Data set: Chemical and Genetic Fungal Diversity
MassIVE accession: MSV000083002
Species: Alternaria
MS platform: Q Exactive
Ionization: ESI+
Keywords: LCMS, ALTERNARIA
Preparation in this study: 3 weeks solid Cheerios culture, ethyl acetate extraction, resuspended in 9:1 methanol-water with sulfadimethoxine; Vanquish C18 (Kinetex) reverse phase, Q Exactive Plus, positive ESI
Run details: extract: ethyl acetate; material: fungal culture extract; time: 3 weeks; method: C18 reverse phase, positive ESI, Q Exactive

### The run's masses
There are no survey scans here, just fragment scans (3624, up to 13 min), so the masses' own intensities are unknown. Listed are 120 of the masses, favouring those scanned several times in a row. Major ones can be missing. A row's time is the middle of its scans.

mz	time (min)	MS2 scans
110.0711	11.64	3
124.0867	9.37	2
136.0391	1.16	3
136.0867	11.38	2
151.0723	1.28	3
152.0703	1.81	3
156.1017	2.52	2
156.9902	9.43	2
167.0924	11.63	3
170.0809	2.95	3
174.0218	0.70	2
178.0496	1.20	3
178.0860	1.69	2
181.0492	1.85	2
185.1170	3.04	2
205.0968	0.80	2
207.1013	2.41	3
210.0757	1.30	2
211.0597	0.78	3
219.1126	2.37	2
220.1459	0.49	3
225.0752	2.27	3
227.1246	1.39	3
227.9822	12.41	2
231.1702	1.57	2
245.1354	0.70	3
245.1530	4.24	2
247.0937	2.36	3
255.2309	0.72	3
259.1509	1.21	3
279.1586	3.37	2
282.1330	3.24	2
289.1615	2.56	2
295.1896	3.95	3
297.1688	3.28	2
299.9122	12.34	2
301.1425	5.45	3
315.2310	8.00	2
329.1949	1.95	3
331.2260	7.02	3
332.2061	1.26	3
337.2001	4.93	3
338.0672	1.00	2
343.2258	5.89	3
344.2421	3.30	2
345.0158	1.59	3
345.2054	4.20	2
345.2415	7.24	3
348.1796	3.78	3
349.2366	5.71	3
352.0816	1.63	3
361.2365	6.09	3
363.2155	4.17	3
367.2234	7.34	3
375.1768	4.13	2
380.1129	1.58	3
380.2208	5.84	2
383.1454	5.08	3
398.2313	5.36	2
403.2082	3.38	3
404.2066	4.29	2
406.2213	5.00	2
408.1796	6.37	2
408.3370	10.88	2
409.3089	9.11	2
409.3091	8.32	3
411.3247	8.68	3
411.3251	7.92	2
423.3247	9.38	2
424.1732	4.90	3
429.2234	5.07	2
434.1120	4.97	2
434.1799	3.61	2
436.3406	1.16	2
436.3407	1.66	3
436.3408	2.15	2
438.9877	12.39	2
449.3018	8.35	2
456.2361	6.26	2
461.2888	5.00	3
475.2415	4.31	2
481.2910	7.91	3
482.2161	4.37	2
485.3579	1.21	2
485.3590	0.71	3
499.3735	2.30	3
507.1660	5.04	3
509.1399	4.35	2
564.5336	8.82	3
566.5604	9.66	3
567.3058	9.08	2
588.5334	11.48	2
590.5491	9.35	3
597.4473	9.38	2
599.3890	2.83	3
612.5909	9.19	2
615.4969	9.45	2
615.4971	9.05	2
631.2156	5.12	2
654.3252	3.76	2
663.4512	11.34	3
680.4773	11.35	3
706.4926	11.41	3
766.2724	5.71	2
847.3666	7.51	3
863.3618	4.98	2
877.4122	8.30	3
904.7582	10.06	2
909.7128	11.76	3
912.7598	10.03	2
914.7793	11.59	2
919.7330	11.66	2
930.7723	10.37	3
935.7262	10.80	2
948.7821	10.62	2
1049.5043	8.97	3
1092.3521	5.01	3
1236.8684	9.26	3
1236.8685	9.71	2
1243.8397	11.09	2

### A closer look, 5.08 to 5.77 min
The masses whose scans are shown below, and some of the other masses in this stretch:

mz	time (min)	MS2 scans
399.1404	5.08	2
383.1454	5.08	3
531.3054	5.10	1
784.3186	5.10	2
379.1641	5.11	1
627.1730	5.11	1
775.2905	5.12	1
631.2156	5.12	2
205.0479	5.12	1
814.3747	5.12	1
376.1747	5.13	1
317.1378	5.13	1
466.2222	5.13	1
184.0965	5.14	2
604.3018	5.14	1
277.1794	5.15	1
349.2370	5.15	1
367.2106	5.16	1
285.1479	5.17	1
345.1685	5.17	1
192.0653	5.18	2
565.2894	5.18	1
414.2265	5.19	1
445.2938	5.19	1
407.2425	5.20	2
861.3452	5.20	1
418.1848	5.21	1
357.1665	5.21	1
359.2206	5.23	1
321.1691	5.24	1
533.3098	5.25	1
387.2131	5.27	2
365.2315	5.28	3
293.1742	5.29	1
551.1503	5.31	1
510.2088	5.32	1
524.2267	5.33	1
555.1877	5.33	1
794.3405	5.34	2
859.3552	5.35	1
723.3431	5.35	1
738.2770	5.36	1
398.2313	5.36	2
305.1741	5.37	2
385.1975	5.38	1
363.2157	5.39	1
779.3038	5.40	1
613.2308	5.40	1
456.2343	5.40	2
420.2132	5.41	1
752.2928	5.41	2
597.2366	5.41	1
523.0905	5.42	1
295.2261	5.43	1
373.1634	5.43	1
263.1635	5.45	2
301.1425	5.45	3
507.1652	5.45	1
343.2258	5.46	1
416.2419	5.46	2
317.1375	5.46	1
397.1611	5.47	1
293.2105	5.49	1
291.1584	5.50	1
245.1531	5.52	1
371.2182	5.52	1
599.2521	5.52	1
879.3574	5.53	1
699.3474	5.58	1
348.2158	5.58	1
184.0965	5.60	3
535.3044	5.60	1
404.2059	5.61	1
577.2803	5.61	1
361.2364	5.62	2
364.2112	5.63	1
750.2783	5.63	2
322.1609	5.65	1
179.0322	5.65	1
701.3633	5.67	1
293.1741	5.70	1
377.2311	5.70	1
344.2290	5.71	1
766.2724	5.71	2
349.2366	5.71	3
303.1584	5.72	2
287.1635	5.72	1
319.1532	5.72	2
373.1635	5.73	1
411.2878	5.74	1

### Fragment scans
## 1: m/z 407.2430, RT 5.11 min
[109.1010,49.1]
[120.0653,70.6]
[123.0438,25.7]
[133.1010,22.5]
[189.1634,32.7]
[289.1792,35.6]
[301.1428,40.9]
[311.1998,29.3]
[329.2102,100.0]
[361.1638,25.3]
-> Likely formula C23H34O6 ([M+H]+, ion C23H35O6+). Confidence 0.95.
Peaks:
329.2102 C21H29O3+ (loss of C2H6O3)
311.1998 C21H27O2+
289.1792 C18H25O3+
189.1634 C14H21+
133.1010 C10H13+
123.0438 C7H7O2+
109.1010 C8H13+

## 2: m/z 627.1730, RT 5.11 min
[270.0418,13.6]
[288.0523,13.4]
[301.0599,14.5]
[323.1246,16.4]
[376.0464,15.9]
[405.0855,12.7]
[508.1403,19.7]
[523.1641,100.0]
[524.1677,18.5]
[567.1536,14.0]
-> Precursor loses C2H4O2 to 567.1536.

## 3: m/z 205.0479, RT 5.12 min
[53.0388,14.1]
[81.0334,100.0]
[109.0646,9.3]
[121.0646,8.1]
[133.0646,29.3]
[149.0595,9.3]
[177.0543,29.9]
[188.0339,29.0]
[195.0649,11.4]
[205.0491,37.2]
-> Ion formula C11H9O4+; adduct and structure open. Confidence 0.92.
Peaks:
205.0491 precursor
177.0543 C10H9O3+ (loss of CO)
149.0595 C9H9O2+ (loss of C2O2)
133.0646 C9H9O+ (loss of C2O3)
121.0646 C8H9O+ (loss of C3O3)
81.0334 C5H5O+
53.0388 C4H5+

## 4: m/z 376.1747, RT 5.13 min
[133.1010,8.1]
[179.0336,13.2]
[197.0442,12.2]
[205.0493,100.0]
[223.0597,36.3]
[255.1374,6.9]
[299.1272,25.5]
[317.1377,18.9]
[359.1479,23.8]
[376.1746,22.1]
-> Ion formula C20H26NO6+; adduct and structure open. Confidence 1.00.
Peaks:
376.1746 precursor
359.1479 C20H23O6+ (loss of NH3)
317.1377 C18H21O5+ (loss of C2H5NO)
299.1272 C18H19O4+ (loss of C2H7NO2)
255.1374 C17H19O2+
223.0597 C11H11O5+
205.0493 C11H9O4+
197.0442 C9H9O5+
179.0336 C9H7O4+
133.1010 C10H13+

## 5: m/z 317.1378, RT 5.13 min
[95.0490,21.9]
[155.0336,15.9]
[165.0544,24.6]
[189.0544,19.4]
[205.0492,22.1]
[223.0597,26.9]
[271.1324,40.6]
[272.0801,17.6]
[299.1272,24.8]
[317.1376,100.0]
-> Ion formula C18H21O5+; adduct and structure open. Confidence 1.00.
Peaks:
317.1376 precursor
299.1272 C18H19O4+ (loss of H2O)
271.1324 C17H19O3+ (loss of CH2O2)
223.0597 C11H11O5+ (loss of C7H10)
205.0492 C11H9O4+
189.0544 C11H9O3+
165.0544 C9H9O3+
155.0336 C7H7O4+
95.0490 C6H7O+

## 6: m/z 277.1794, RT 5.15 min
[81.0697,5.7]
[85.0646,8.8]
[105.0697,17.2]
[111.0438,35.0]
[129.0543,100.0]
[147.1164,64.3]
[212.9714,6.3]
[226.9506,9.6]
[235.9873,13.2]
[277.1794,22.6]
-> Ion formula C17H25O3+; adduct and structure open. Confidence 0.99.
Peaks:
277.1794 precursor
147.1164 C11H15+
129.0543 C6H9O3+
111.0438 C6H7O2+
105.0697 C8H9+
85.0646 C5H9O+
81.0697 C6H9+

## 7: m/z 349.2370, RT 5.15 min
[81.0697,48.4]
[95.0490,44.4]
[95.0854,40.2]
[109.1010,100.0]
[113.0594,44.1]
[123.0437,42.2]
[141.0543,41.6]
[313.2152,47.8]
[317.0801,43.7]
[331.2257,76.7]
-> Ion formula C21H33O4+; adduct and structure open. Confidence 1.00. Likely class: Prenol lipids.
Peaks:
331.2257 C21H31O3+ (loss of H2O)
313.2152 C21H29O2+ (loss of 2 H2O)
141.0543 C7H9O3+
123.0437 C7H7O2+
113.0594 C6H9O2+
109.1010 C8H13+
95.0854 C7H11+
95.0490 C6H7O+
81.0697 C6H9+

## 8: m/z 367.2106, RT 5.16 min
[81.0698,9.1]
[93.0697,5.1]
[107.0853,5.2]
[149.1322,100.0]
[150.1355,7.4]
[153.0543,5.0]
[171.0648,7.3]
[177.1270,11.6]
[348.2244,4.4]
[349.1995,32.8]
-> Ion formula C20H31O6+; adduct and structure open. Confidence 0.99.
Peaks:
349.1995 C20H29O5+ (loss of H2O)
177.1270 C12H17O+
171.0648 C8H11O4+
153.0543 C8H9O3+
149.1322 C11H17+
107.0853 C8H11+
93.0697 C7H9+
81.0698 C6H9+

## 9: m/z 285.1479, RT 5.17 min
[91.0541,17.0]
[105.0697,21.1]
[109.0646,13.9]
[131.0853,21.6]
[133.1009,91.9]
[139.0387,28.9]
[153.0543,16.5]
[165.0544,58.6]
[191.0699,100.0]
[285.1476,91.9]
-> Ion formula C18H21O3+; adduct and structure open. Confidence 0.99.
Peaks:
285.1476 precursor
191.0699 C11H11O3+ (loss of C7H10)
165.0544 C9H9O3+
153.0543 C8H9O3+
139.0387 C7H7O3+
133.1009 C10H13+
131.0853 C10H11+
109.0646 C7H9O+
105.0697 C8H9+
91.0541 C7H7+

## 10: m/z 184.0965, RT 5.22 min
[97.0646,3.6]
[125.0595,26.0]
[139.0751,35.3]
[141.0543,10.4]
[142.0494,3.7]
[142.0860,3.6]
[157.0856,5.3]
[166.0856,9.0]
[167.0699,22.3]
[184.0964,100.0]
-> Ion formula C9H14NO3+; adduct and structure open. Confidence 1.00.
Peaks:
184.0964 precursor
167.0699 C9H11O3+ (loss of NH3)
166.0856 C9H12NO2+ (loss of H2O)
157.0856 C8H13O3+ (loss of HCN)
142.0860 C7H12NO2+ (loss of C2H2O)
142.0494 C6H8NO3+ (loss of C3H6)
141.0543 C7H9O3+ (loss of C2H5N)
139.0751 C8H11O2+ (loss of CH3NO)
125.0595 C7H9O2+ (loss of C2H5NO)
97.0646 C6H9O+ (loss of C3H5NO2)

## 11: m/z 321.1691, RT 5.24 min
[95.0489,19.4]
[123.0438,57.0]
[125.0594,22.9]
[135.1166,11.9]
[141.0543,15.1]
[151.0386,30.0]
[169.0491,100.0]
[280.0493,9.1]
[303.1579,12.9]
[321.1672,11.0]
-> Likely formula C18H24O5 ([M+H]+, ion C18H25O5+). Confidence 0.85.
Peaks:
321.1672 precursor
303.1579 C18H23O4+ (loss of H2O)
169.0491 C8H9O4+
151.0386 C8H7O3+
141.0543 C7H9O3+
135.1166 C10H15+
125.0594 C7H9O2+
123.0438 C7H7O2+
95.0489 C6H7O+

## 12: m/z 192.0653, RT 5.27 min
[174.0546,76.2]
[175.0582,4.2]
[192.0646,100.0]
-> Ion formula C10H10NO3+; adduct and structure open. Confidence 1.00.
Peaks:
192.0646 precursor
174.0546 C10H8NO2+ (loss of H2O)

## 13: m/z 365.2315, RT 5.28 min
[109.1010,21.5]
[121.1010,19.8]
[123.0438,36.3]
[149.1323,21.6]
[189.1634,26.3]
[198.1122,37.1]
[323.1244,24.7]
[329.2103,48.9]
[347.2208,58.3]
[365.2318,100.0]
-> Likely formula C21H32O5 ([M+H]+, ion C21H33O5+). Confidence 0.90.
Peaks:
365.2318 precursor
347.2208 C21H31O4+ (loss of H2O)
329.2103 C21H29O3+ (loss of 2 H2O)
189.1634 C14H21+
149.1323 C11H17+
123.0438 C7H7O2+
121.1010 C9H13+
109.1010 C8H13+

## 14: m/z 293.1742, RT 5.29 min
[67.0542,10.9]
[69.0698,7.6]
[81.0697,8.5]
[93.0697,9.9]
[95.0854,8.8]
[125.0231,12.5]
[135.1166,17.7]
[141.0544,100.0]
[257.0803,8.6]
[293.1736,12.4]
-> Ion formula C17H25O4+; adduct and structure open. Confidence 1.00.
Peaks:
293.1736 precursor
141.0544 C7H9O3+
135.1166 C10H15+
125.0231 C6H5O3+
95.0854 C7H11+
93.0697 C7H9+
81.0697 C6H9+
69.0698 C5H9+
67.0542 C5H7+

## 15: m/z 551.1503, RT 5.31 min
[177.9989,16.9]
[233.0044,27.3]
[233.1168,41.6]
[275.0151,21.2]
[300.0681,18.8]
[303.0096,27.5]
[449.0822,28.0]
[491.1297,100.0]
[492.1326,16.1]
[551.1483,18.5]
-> Precursor loses C2H4O2 to 491.1297. Formula candidates: C25H31N2O8S2+ 0.08.

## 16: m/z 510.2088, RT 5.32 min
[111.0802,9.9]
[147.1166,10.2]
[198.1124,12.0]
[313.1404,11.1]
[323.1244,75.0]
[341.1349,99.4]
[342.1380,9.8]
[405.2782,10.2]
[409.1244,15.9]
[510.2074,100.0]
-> Best ion formula, uncertain: C26H33NNaO8+. Confidence 0.62.
Peaks:
510.2074 precursor
409.1244 C21H22NaO7+
341.1349 C18H22NaO5+
323.1244 C18H20NaO4+
313.1404 C17H22NaO4+
198.1124 C10H16NO3+
147.1166 C11H15+
111.0802 C7H11O+

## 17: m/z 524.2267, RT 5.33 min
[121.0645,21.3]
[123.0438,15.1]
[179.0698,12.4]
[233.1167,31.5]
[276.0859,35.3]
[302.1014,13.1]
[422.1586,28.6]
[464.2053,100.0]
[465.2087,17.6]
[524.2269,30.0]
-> Likely formula C29H33NO8 ([M+H]+, ion C29H34NO8+). Confidence 0.85.
Peaks:
524.2269 precursor
464.2053 C27H30NO6+ (loss of C2H4O2)
422.1586 C24H24NO6+
302.1014 C16H16NO5+
276.0859 C14H14NO5+
233.1167 C14H17O3+
179.0698 C10H11O3+
123.0438 C7H7O2+
121.0645 C8H9O+

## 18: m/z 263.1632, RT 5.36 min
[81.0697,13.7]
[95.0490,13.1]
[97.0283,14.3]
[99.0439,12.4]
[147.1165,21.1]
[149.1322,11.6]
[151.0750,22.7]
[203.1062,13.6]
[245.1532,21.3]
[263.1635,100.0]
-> Ion formula C16H23O3+; adduct and structure open. Confidence 1.00.
Structure candidates for C16H24O4 [M+H-H2O]+, most likely first:
CC1CCCC=CC2CC(O)CC2C(O)C=CC(=O)O1: 28%
not listed: 72%
Peaks:
263.1635 precursor
245.1532 C16H21O2+ (loss of H2O)
203.1062 C13H15O2+ (loss of C3H8O)
151.0750 C9H11O2+
149.1322 C11H17+
147.1165 C11H15+
99.0439 C5H7O2+
97.0283 C5H5O2+
95.0490 C6H7O+
81.0697 C6H9+

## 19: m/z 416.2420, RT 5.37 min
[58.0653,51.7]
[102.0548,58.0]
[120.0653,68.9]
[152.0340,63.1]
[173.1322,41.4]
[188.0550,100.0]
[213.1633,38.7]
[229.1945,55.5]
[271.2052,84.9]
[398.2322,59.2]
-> Ion formula C24H34NO5+; adduct and structure open. Confidence 0.99.
Peaks:
398.2322 C24H32NO4+ (loss of H2O)
271.2052 C19H27O+
229.1945 C17H25+
213.1633 C16H21+
188.0550 C7H10NO5+
173.1322 C13H17+
152.0340 C7H6NO3+
120.0653 C4H10NO3+
102.0548 C4H8NO2+
58.0653 C3H8N+

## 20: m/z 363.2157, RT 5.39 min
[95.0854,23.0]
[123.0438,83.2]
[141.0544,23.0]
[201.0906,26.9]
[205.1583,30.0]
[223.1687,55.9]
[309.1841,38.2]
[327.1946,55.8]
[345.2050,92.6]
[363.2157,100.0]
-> Likely formula C21H30O5 ([M+H]+, ion C21H31O5+). Confidence 0.97. Likely class: Prenol lipids.
Structure candidates for C21H30O5 [M+H]+, most likely first:
Tricycloalternarene K, CC(CCCC(C)C1=CCC2(C)OC3=C(CC12)C(=O)CCC3O)C(=O)O: 8%
CC(CCCC(C)C1=CCC2(C)OC3=C(CC12)C(=O)C(O)CC3)C(=O)O: 4%
CC(C=O)=CCCC(C)C1=CCC(C)(O)C1CC1=C(O)CCC(O)C1=O: 3%
not listed: 85%
Peaks:
363.2157 precursor
345.2050 C21H29O4+ (loss of H2O)
327.1946 C21H27O3+ (loss of 2 H2O)
309.1841 C21H25O2+ (loss of 3 H2O)
223.1687 C14H23O2+
205.1583 C14H21O+
201.0906 C13H13O2+
141.0544 C7H9O3+
123.0438 C7H7O2+
95.0854 C7H11+

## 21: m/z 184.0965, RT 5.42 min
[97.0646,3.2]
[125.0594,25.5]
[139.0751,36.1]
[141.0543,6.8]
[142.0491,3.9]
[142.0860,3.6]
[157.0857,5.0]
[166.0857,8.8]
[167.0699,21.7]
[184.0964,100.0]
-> Likely formula C9H13NO3 ([M+H]+, ion C9H14NO3+). Confidence 0.92.
Structure candidates for C9H13NO3 [M+H]+, most likely first:
3-Aipta, CC(=O)C1=C(O)C(C(C)C)NC1=O: 15%
not listed: 85%
Peaks:
184.0964 precursor
167.0699 C9H11O3+ (loss of NH3)
166.0857 C9H12NO2+ (loss of H2O)
157.0857 C8H13O3+ (loss of HCN)
142.0860 C7H12NO2+ (loss of C2H2O)
142.0491 C6H8NO3+ (loss of C3H6)
141.0543 C7H9O3+ (loss of C2H5N)
139.0751 C8H11O2+ (loss of CH3NO)
125.0594 C7H9O2+ (loss of C2H5NO)
97.0646 C6H9O+ (loss of C3H5NO2)

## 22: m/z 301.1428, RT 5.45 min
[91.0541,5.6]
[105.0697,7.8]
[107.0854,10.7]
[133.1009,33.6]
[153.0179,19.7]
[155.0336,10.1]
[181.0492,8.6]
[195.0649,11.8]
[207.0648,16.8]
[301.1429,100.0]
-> Ion formula C18H21O4+; adduct and structure open. Confidence 1.00.
Peaks:
301.1429 precursor
207.0648 C11H11O4+ (loss of C7H10)
195.0649 C10H11O4+
181.0492 C9H9O4+
155.0336 C7H7O4+
153.0179 C7H5O4+
133.1009 C10H13+
107.0854 C8H11+
105.0697 C8H9+
91.0541 C7H7+

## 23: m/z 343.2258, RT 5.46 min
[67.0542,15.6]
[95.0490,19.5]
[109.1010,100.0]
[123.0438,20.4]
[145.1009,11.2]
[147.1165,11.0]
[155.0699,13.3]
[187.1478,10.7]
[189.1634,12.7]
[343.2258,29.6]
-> Ion formula C22H31O3+; adduct and structure open. Confidence 1.00. Likely class: Prenol lipids.
Peaks:
343.2258 precursor
189.1634 C14H21+
187.1478 C14H19+
155.0699 C8H11O3+
147.1165 C11H15+
145.1009 C11H13+
123.0438 C7H7O2+
109.1010 C8H13+
95.0490 C6H7O+
67.0542 C5H7+

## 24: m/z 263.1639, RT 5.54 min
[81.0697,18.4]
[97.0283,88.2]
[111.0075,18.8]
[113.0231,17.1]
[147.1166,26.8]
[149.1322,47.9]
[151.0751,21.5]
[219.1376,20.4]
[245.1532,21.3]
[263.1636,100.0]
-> Likely formula C16H22O3 ([M+H]+, ion C16H23O3+). Confidence 0.75.
Peaks:
263.1636 precursor
245.1532 C16H21O2+ (loss of H2O)
219.1376 C14H19O2+ (loss of C2H4O)
151.0751 C9H11O2+
149.1322 C11H17+
147.1166 C11H15+
113.0231 C5H5O3+
111.0075 C5H3O3+
97.0283 C5H5O2+
81.0697 C6H9+

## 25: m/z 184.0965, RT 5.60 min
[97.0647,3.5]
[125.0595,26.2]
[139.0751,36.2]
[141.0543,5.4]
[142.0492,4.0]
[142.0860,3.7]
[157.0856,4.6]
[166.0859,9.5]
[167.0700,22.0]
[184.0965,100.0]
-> Likely formula C9H13NO3 ([M+H]+, ion C9H14NO3+). Confidence 0.92.
Structure candidates for C9H13NO3 [M+H]+, most likely first:
3-Aipta, CC(=O)C1=C(O)C(C(C)C)NC1=O: 15%
not listed: 85%
Peaks:
184.0965 precursor
167.0700 C9H11O3+ (loss of NH3)
166.0859 C9H12NO2+ (loss of H2O)
157.0856 C8H13O3+ (loss of HCN)
142.0860 C7H12NO2+ (loss of C2H2O)
142.0492 C6H8NO3+ (loss of C3H6)
141.0543 C7H9O3+ (loss of C2H5N)
139.0751 C8H11O2+ (loss of CH3NO)
125.0595 C7H9O2+ (loss of C2H5NO)
97.0647 C6H9O+ (loss of C3H5NO2)

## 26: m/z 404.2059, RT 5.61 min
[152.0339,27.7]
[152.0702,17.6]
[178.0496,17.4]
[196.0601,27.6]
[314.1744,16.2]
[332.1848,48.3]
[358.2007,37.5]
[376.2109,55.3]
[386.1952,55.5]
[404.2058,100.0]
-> Likely formula C22H29NO6 ([M+H]+, ion C22H30NO6+). Confidence 0.98.
Peaks:
404.2058 precursor
386.1952 C22H28NO5+ (loss of H2O)
376.2109 C21H30NO5+ (loss of CO)
358.2007 C21H28NO4+ (loss of CH2O2)
332.1848 C19H26NO4+ (loss of C3H4O2)
314.1744 C19H24NO3+ (loss of C3H6O3)
196.0601 C9H10NO4+
178.0496 C9H8NO3+
152.0702 C8H10NO2+
152.0339 C7H6NO3+

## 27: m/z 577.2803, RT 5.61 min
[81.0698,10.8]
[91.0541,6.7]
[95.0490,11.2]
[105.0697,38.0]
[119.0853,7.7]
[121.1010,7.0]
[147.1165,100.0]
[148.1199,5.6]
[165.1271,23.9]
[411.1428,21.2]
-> Best ion formula, uncertain: C34H41O8+. Confidence 0.51.
Peaks:
411.1428 C23H23O7+
165.1271 C11H17O+
147.1165 C11H15+
121.1010 C9H13+
119.0853 C9H11+
105.0697 C8H9+
95.0490 C6H7O+
91.0541 C7H7+
81.0698 C6H9+

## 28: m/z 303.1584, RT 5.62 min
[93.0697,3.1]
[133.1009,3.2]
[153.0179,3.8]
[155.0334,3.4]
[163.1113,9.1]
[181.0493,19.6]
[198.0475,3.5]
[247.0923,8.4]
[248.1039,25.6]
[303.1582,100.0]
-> Likely formula C18H22O4 ([M+H]+, ion C18H23O4+). Confidence 0.93.
Structure candidates for C18H22O4 [M+H]+, most likely first:
prosolanapyrone III, CC=CC=CCCCCC=Cc1cc(OC)c(C=O)c(=O)o1: 17%
Solanapyrone A, COc1cc(C2C(C)C=CC3CCCCC32)oc(=O)c1C=O: 16%
C=C1CCC(=C(C)C)CC1CC1=C(O)C(=O)C(OC)=CC1=O: 4%
not listed: 63%
Peaks:
303.1582 precursor
248.1039 C14H16O4+•
181.0493 C9H9O4+
163.1113 C11H15O+
155.0334 C7H7O4+
153.0179 C7H5O4+
133.1009 C10H13+
93.0697 C7H9+

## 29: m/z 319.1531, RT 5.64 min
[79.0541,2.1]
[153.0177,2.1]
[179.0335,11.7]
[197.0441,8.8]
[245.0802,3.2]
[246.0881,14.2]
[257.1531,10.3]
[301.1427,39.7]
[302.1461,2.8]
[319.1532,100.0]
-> Ion formula C18H23O5+; adduct and structure open. Confidence 0.99.
Peaks:
319.1532 precursor
301.1427 C18H21O4+ (loss of H2O)
257.1531 C17H21O2+ (loss of CH2O3)
246.0881 C14H14O4+•
245.0802 C14H13O4+ (loss of C4H10O)
197.0441 C9H9O5+
179.0335 C9H7O4+
153.0177 C7H5O4+
79.0541 C6H7+

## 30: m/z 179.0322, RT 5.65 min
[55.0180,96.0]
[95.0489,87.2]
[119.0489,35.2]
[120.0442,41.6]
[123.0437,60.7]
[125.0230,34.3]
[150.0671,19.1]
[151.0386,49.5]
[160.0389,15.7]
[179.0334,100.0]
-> Likely formula C9H6O4 ([M+H]+, ion C9H7O4+). Confidence 0.74.
Peaks:
179.0334 precursor
151.0386 C8H7O3+ (loss of CO)
125.0230 C6H5O3+ (loss of C3H2O)
123.0437 C7H7O2+ (loss of C2O2)
95.0489 C6H7O+ (loss of C3O3)
55.0180 C3H3O+

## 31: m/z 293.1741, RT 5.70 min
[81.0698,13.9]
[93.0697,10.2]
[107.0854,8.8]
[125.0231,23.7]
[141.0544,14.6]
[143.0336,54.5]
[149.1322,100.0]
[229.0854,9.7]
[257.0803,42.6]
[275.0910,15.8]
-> Ion formula C17H25O4+; adduct and structure open. Confidence 0.98.
Peaks:
149.1322 C11H17+
143.0336 C6H7O4+
141.0544 C7H9O3+
125.0231 C6H5O3+
107.0854 C8H11+
93.0697 C7H9+
81.0698 C6H9+

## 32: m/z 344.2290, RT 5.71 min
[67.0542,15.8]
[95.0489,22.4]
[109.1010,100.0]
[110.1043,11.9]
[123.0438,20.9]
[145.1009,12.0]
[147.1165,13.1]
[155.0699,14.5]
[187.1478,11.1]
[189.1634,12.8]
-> Best ion formula, uncertain: C22H31O3+. The selected precursor is its M+1 isotope peak. Confidence 0.87.

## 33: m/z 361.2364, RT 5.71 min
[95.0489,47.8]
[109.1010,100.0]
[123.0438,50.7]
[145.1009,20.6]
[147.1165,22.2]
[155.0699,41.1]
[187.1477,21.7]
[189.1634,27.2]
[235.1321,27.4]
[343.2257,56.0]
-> Ion formula C22H33O4+; adduct and structure open. Confidence 1.00. Likely class: Prenol lipids.
Peaks:
343.2257 C22H31O3+ (loss of H2O)
235.1321 C14H19O3+
189.1634 C14H21+
187.1477 C14H19+
155.0699 C8H11O3+
147.1165 C11H15+
145.1009 C11H13+
123.0438 C7H7O2+
109.1010 C8H13+
95.0489 C6H7O+

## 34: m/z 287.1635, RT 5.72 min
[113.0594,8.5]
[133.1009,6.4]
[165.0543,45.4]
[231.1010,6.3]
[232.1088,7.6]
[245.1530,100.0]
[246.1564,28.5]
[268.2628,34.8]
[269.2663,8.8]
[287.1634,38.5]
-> Likely formula C18H22O3 ([M+H]+, ion C18H23O3+). Confidence 0.76.
Peaks:
287.1634 precursor
245.1530 C16H21O2+ (loss of C2H2O)
231.1010 C14H15O3+ (loss of C4H8)
165.0543 C9H9O3+
133.1009 C10H13+
113.0594 C6H9O2+

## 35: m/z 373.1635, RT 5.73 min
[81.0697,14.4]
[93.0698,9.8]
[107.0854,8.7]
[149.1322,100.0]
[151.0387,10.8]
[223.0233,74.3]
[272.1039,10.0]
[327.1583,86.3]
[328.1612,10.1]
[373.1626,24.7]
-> Formula only (level 4): ion C21H25O6+; adduct uncertain.
Peaks:
373.1626 precursor
327.1583 C20H23O4+ (loss of CH2O2)
272.1039 C16H16O4+•
223.0233 C10H7O6+
151.0387 C8H7O3+
149.1322 C11H17+
107.0854 C8H11+
93.0698 C7H9+
81.0697 C6H9+

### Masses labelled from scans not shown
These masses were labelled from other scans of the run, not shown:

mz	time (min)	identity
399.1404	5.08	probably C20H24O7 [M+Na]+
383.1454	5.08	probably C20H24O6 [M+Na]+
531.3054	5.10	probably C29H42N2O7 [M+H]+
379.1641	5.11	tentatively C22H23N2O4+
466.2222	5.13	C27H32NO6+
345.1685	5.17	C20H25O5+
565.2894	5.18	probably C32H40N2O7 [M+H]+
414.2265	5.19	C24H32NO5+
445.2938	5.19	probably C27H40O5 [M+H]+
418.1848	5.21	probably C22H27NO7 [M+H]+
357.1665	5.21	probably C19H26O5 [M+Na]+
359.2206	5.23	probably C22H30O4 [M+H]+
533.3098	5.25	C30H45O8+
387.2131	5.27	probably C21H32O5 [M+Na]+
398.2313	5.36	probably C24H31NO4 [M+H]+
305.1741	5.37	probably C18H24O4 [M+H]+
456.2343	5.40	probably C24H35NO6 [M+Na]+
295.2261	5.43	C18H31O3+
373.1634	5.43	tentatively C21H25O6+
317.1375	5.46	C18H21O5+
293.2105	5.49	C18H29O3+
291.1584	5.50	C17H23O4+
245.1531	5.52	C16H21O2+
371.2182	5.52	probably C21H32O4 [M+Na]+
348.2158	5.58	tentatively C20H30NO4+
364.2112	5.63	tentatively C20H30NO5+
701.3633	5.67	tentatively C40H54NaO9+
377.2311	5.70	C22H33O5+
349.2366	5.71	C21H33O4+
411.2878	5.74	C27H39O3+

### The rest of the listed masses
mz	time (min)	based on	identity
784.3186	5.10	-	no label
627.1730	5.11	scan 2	no label
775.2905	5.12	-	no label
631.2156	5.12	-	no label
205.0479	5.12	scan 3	C11H9O4+
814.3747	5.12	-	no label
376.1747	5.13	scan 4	C20H26NO6+
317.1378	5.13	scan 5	C18H21O5+
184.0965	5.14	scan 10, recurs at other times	C9H14NO3+ (perhaps background, or a peak's tail)
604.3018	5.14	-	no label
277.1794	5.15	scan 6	C17H25O3+
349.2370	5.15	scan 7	C21H33O4+
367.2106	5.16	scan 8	C20H31O6+
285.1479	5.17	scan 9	C18H21O3+
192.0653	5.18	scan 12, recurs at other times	C10H10NO3+ (perhaps background, or a peak's tail)
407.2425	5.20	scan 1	probably C23H34O6 [M+H]+
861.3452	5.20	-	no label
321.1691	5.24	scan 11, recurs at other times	probably C18H24O5 [M+H]+ (perhaps background, or a peak's tail)
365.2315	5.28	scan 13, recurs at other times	probably C21H32O5 [M+H]+ (perhaps background, or a peak's tail)
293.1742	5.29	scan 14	C17H25O4+
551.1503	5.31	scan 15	no label
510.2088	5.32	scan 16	tentatively C26H33NNaO8+
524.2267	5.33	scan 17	probably C29H33NO8 [M+H]+
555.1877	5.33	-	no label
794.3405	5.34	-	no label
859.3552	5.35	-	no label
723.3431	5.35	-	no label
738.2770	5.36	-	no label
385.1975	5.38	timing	probably [M+Na]+ of the molecule that gives 363.2157 (C21H30O5)
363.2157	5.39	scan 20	probably C21H30O5 [M+H]+
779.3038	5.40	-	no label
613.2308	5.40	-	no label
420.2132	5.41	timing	probably [M+Na]+ of the molecule that gives 398.2313 (C24H31NO4)
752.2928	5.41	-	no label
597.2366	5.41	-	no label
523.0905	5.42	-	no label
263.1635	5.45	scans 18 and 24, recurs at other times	probably C16H22O3 [M+H]+ (perhaps background, or a peak's tail)
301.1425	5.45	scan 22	C18H21O4+
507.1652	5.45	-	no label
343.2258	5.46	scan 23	C22H31O3+
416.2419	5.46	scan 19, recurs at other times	C24H34NO5+ (perhaps background, or a peak's tail)
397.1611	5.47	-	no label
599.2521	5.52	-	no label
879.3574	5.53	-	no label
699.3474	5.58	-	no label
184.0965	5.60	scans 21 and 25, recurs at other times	probably C9H13NO3 [M+H]+ (perhaps background, or a peak's tail)
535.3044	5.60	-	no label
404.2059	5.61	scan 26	probably C22H29NO6 [M+H]+
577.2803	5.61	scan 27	tentatively C34H41O8+
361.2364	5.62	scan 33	C22H33O4+
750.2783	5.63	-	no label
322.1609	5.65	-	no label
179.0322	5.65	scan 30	probably C9H6O4 [M+H]+
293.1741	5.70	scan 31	C17H25O4+
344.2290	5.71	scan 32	perhaps an isotope peak of C22H31O3+
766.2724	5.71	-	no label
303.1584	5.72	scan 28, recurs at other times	probably C18H22O4 [M+H]+ (perhaps background, or a peak's tail)
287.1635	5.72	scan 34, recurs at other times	probably C18H22O3 [M+H]+ (perhaps background, or a peak's tail)
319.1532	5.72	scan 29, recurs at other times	C18H23O5+ (perhaps background, or a peak's tail)
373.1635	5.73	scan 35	C21H25O6+

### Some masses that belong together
- At 5.36 min, 2 masses probably come from one molecule, C24H31NO4: 398.2313 [M+H]+ and 420.2132 [M+Na]+.
- At 5.39 min, 2 masses probably come from one molecule, C21H30O5: 363.2157 [M+H]+ and 385.1975 [M+Na]+.